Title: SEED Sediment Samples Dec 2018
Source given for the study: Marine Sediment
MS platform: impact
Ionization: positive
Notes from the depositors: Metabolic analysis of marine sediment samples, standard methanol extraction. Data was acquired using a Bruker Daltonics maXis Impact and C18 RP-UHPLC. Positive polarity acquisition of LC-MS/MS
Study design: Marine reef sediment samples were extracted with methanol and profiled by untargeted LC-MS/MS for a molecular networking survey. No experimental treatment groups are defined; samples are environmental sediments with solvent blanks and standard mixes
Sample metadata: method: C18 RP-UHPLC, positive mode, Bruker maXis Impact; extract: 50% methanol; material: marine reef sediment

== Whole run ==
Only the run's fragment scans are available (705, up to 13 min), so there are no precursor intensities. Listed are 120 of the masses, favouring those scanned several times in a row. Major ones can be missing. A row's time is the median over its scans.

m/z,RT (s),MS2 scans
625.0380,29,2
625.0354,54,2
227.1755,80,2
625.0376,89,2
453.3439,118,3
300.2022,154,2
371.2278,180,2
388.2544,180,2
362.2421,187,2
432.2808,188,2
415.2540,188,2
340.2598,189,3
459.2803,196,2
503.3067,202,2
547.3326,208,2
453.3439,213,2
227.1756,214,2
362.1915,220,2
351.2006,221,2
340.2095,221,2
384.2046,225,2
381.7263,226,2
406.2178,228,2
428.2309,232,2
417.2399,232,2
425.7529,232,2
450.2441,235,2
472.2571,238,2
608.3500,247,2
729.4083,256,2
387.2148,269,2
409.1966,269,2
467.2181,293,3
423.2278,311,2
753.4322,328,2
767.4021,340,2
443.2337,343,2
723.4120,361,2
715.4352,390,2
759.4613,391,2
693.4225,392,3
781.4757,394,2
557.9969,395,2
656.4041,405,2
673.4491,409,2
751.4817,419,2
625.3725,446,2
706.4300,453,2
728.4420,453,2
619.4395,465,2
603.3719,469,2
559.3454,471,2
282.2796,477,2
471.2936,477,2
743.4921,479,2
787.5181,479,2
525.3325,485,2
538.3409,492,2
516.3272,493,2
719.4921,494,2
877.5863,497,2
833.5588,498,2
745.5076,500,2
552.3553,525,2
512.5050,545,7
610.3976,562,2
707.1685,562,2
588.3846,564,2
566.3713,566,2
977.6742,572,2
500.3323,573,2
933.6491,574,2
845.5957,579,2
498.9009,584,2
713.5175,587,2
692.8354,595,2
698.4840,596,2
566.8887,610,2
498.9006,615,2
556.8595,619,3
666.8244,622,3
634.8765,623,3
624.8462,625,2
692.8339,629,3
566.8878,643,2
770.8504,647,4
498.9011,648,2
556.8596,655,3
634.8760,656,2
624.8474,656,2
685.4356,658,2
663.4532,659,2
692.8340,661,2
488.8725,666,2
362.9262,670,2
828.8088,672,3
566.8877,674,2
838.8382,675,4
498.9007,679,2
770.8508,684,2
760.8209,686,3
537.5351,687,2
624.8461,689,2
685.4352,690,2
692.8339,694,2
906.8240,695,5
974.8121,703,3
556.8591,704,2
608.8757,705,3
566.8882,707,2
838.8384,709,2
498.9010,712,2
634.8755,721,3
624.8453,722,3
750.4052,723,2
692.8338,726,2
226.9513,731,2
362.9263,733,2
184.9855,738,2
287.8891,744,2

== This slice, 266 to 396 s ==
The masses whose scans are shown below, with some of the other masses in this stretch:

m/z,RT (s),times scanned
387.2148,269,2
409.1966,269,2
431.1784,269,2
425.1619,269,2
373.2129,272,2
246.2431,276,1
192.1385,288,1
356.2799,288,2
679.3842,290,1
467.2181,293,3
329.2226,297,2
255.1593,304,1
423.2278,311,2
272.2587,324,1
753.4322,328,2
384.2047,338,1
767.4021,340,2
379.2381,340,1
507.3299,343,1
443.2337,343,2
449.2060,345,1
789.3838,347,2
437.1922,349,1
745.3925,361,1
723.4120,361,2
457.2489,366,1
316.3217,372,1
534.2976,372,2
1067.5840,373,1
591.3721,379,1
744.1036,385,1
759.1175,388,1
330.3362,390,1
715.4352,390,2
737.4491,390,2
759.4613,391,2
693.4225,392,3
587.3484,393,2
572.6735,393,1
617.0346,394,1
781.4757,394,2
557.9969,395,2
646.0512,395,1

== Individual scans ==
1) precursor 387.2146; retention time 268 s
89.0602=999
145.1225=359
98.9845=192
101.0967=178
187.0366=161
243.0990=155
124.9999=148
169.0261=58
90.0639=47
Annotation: Likely bis[2-(2-butoxyethoxy)ethyl] hydrogen phosphate, CCCCOCCOCCOP(=O)(O)OCCOCCOCCCC (C16H35O8P, [M+H]+). Class: Organic phosphoric acids and derivatives.
Peak assignments:
- 89.0602 = C4H9O2+
- 98.9845 = H4O4P+
- 101.0967 = C6H13O+ (piece *CCOCCCC)
- 124.9999 = C2H6O4P+
- 145.1225 = C8H17O2+ (piece *CCOCCOCCCC)
- 169.0261 = C4H10O5P+
- 187.0366 = C4H12O6P+
- 243.0990 = C8H20O6P+ (piece *OP(=O)(O)OCCOCCOCCCC)
Chance of each structure for C16H35O8P [M+H]+:
- 0.70 bis[2-(2-butoxyethoxy)ethyl] hydrogen phosphate, CCCCOCCOCCOP(=O)(O)OCCOCCOCCCC
- 0.30 none of these

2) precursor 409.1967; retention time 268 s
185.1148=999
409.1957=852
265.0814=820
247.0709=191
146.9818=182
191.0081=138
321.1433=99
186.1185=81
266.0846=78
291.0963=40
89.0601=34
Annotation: Comes out with scan 1, and the two masses fit one molecule, C16H35O8P, as [M+H]+ there and [M+Na]+ here. [M+Na]+ of C16H35O8P; best candidate, uncertain: bis[2-(2-butoxyethoxy)ethyl] hydrogen phosphate, CCCCOCCOCCOP(=O)(O)OCCOCCOCCCC. Class: Organic phosphoric acids and derivatives.
Peak assignments:
- 146.9818 = C2H5NaO4P+
- 185.1148 = C8H18NaO3+
- 191.0081 = C4H9NaO5P+
- 247.0709 = C8H17NaO5P+ (C8H18O3 lost)
- 265.0814 = C8H19NaO6P+ (C8H16O2 lost)
- 321.1433 = C12H27NaO6P+ (C4H8O2 lost)
- 409.1957 = C16H35NaO8P+ precursor
Chance of each structure for C16H35O8P [M+Na]+:
- 0.69 bis[2-(2-butoxyethoxy)ethyl] hydrogen phosphate, CCCCOCCOCCOP(=O)(O)OCCOCCOCCCC
- 0.31 none of these

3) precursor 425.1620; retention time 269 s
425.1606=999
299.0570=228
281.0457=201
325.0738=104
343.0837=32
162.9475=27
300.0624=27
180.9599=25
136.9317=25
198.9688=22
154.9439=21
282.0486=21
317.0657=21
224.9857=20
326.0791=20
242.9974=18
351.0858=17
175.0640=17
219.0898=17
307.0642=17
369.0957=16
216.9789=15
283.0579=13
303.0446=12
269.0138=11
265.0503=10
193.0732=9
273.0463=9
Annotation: Likely metal adduct ion.

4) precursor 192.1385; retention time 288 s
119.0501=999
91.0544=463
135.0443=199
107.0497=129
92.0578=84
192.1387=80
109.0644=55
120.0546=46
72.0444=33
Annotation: Composition C12H18NO+; not identified further. A better scan would help confirm this.

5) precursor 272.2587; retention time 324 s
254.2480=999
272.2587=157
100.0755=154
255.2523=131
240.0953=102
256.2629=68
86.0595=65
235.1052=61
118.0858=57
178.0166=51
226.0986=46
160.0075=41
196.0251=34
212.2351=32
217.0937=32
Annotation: Best ion formula, uncertain: C16H34NO2+. A better scan would help confirm this.
Peak assignments:
- 86.0595 = C4H8NO+ (C12H26O lost)
- 100.0755 = C5H10NO+ (C11H24O lost)
- 118.0858 = C5H12NO2+ (C11H22 lost)
- 254.2480 = C16H32NO+ (H2O lost)
- 272.2587 = C16H34NO2+ precursor

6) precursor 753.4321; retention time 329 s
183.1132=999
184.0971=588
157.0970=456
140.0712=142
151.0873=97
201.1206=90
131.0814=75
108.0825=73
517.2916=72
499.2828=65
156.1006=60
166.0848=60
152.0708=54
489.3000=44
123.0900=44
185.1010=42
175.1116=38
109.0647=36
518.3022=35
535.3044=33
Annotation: C42H61N2O10+; most likely C42H60N2O10 as [M+H]+. No structure assigned.
Peak assignments:
- 131.0814 = C5H11N2O2+
- 140.0712 = C7H10NO2+
- 151.0873 = C8H11N2O+
- 152.0708 = C8H10NO2+
- 157.0970 = C7H13N2O2+
- 183.1132 = C9H15N2O2+
- 184.0971 = C9H14NO3+
- 489.3000 = C32H41O4+
- 499.2828 = C33H39O4+
- 517.2916 = C28H41N2O7+

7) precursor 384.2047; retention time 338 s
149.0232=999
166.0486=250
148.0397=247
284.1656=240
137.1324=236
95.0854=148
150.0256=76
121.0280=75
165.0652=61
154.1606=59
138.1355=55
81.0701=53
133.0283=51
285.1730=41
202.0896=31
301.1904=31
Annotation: By mass alone: 137.1324 C10H17+, 95.0854 C7H11+, 81.0701 C6H9+.

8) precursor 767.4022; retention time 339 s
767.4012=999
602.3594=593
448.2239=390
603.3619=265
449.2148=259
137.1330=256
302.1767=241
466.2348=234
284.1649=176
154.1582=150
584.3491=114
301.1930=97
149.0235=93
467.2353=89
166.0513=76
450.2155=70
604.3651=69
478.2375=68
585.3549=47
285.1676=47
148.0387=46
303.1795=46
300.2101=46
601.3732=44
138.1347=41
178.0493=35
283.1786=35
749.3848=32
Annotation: C44H55N4O8+; most likely C44H54N4O8 as [M+H]+. No structure assigned.
Peak assignments:
- 137.1330 = C10H17+
- 148.0387 = C8H6NO2+
- 149.0235 = C8H5O3+
- 154.1582 = C10H20N+
- 166.0513 = C11H6N2+•
- 178.0493 = C9H8NO3+
- 284.1649 = C18H22NO2+
- 302.1767 = C21H22N2+•
- 478.2375 = C32H32NO3+
- 767.4012 = C44H55N4O8+ precursor

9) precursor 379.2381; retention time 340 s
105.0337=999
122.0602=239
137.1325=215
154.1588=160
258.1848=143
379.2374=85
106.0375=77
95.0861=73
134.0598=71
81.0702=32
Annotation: [M+H]+ of C24H30N2O2; best candidate, uncertain: N-[(5-benzamido-1,3,3-trimethylcyclohexyl)methyl]benzamide, CC1(C)CC(NC(=O)c2ccccc2)CC(C)(CNC(=O)c2ccccc2)C1. Class: Benzene and substituted derivatives.
Peak assignments:
- 95.0861 = C7H11+
- 105.0337 = C7H5O+
- 122.0602 = C7H8NO+
- 134.0598 = C8H8NO+
- 137.1325 = C10H17+
- 154.1588 = C10H20N+
- 258.1848 = C17H24NO+ (C7H7NO lost)
- 379.2374 = C24H31N2O2+ precursor
Chance of each structure for C24H30N2O2 [M+H]+:
- 0.65 N-[(5-benzamido-1,3,3-trimethylcyclohexyl)methyl]benzamide, CC1(C)CC(NC(=O)c2ccccc2)CC(C)(CNC(=O)c2ccccc2)C1
- 0.04 N-[4-(2-benzamidopropan-2-yl)-1-methylcyclohexyl]benzamide, CC1(NC(=O)c2ccccc2)CCC(C(C)(C)NC(=O)c2ccccc2)CC1
- 0.31 none of these

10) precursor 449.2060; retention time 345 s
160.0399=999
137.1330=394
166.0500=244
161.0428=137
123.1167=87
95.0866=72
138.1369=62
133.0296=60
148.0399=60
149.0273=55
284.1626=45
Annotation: Best ion formula, uncertain: C26H29N2O5+. A better scan would help confirm this.
Peak assignments:
- 123.1167 = C9H15+
- 137.1330 = C10H17+
- 148.0399 = C8H6NO2+
- 160.0399 = C9H6NO2+
- 166.0500 = C8H8NO3+

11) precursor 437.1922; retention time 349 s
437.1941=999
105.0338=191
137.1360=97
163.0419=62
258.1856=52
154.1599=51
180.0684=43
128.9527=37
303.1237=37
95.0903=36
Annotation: Best ion formula, uncertain: C24H30NaO6+. A better scan would help confirm this.

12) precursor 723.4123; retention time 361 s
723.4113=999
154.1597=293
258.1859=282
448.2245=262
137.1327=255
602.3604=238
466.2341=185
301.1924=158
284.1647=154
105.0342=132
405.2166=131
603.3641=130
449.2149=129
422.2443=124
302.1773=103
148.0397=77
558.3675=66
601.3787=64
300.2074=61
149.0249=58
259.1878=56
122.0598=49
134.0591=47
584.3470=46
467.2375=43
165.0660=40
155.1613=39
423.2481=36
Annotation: C43H55N4O6+; most likely C43H54N4O6 as [M+H]+. No structure assigned.
Peak assignments:
- 105.0342 = C7H5O+
- 122.0598 = C7H8NO+
- 134.0591 = C8H8NO+
- 137.1327 = C10H17+
- 148.0397 = C8H6NO2+
- 154.1597 = C10H20N+
- 165.0660 = C8H9N2O2+
- 258.1859 = C17H24NO+
- 284.1647 = C18H22NO2+
- 300.2074 = C18H26N3O+
- 302.1773 = C21H22N2+•
- 405.2166 = C25H29N2O3+
- 422.2443 = C25H32N3O3+
- 466.2341 = C26H32N3O5+
- 558.3675 = C35H48N3O3+ (C8H7NO3 lost)
- 584.3470 = C36H46N3O4+ (C7H9NO2 lost)
- 601.3787 = C41H49N2O2+ (C2H6N2O4 lost)
- 603.3641 = C36H49N3O5+•
- 723.4113 = C43H55N4O6+ precursor

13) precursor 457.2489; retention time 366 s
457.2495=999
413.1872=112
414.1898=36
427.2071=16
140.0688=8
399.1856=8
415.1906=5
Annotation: Composition C29H33N2O3+; not identified further. A better scan would help confirm this.

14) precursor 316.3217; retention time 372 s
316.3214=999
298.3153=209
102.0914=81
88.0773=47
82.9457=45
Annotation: Best ion formula, uncertain: C19H42NO2+.

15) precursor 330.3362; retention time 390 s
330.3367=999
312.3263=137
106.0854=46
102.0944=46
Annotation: Composition C20H44NO2+; not identified further.
Peak assignments:
- 106.0854 = C4H12NO2+
- 312.3263 = C20H42NO+ (H2O lost)
- 330.3367 = C20H44NO2+ precursor

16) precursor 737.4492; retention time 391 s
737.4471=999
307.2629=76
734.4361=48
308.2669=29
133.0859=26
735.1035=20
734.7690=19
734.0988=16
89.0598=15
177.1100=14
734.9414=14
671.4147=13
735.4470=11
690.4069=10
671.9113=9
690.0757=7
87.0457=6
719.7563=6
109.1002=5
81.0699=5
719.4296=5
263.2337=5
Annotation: By mass alone: 133.0859 C6H13O3+, 89.0598 C4H9O2+, 81.0699 C6H9+.

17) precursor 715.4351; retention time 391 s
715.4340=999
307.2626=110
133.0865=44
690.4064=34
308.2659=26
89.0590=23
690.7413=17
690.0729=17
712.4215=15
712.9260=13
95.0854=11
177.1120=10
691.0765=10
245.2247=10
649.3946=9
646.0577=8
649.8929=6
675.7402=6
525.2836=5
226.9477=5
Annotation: By mass alone: 95.0854 C7H11+, 89.0590 C4H9O2+.

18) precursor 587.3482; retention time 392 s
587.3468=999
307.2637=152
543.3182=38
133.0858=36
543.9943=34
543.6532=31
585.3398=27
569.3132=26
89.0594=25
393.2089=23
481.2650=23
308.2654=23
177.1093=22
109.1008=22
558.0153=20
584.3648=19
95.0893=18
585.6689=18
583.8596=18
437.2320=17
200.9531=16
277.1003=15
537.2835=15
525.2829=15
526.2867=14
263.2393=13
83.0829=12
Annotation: By mass alone: 133.0858 C6H13O3+, 109.1008 C8H13+, 89.0594 C4H9O2+.

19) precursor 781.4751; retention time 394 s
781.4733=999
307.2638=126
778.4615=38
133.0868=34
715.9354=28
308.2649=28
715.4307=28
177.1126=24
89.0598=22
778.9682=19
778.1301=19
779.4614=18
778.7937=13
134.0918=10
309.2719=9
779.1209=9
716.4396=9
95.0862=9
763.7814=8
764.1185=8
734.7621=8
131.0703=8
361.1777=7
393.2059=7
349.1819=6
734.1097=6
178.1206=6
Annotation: Best ion formula, uncertain: C42H69O13+. A better scan would help confirm this.

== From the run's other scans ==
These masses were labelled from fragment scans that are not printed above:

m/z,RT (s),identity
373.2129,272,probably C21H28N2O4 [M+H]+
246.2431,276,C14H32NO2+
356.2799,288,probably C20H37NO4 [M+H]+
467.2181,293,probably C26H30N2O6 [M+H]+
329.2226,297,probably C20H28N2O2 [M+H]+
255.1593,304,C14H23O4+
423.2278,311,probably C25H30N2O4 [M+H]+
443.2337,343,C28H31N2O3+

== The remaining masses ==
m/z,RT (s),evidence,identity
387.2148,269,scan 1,"likely bis[2-(2-butoxyethoxy)ethyl] hydrogen phosphate, C16H35O8P [M+H]+, usually a lab contaminant"
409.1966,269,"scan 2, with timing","probably [M+Na]+ of the molecule that gives 387.2148 (C16H35O8P), usually a lab contaminant"
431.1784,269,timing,"probably [M+2Na-H]+ of the molecule that gives 387.2148 (C16H35O8P), usually a lab contaminant"
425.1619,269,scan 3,probably a metal adduct ion
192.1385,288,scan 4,probably C12H18NO+
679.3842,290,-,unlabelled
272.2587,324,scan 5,tentatively C16H34NO2+
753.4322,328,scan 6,probably C42H60N2O10 [M+H]+
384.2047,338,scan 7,unlabelled
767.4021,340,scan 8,probably C44H54N4O8 [M+H]+
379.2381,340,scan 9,"tentatively N-[(5-benzamido-1,3,3-trimethylcyclohexyl)methyl]benzamide, C24H30N2O2 [M+H]+, usually a lab contaminant"
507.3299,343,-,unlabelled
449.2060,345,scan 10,tentatively C26H29N2O5+
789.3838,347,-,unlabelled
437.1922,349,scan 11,tentatively C24H30NaO6+
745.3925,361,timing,probably [M+Na]+ of the molecule that gives 723.4120 (C43H54N4O6)
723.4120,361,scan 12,probably C43H54N4O6 [M+H]+
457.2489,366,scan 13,probably C29H33N2O3+
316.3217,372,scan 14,tentatively C19H42NO2+
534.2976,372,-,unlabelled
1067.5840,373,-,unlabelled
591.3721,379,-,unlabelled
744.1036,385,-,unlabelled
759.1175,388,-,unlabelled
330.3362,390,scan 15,C20H44NO2+
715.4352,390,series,"probably a PEG-type polymer or detergent, one of a series with steps of C2H4O"
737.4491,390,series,"probably a PEG-type polymer or detergent, one of a series with steps of C2H4O"
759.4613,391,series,"probably a PEG-type polymer or detergent, one of a series with steps of C2H4O"
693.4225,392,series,"probably a PEG-type polymer or detergent, one of a series with steps of C2H4O"
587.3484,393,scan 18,unlabelled
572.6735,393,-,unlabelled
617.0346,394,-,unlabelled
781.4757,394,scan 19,"tentatively C42H69O13+, in a PEG-type series, so probably a contaminant"
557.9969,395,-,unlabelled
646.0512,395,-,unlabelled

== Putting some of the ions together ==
- At 269 s, 3 masses probably come from one molecule, likely bis[2-(2-butoxyethoxy)ethyl] hydrogen phosphate (C16H35O8P), usually a lab contaminant: 387.2148 [M+H]+, 409.1966 [M+Na]+ and 431.1784 [M+2Na-H]+.
- At 361 s, 2 masses probably come from one molecule, C43H54N4O6: 723.4120 [M+H]+ and 745.3925 [M+Na]+.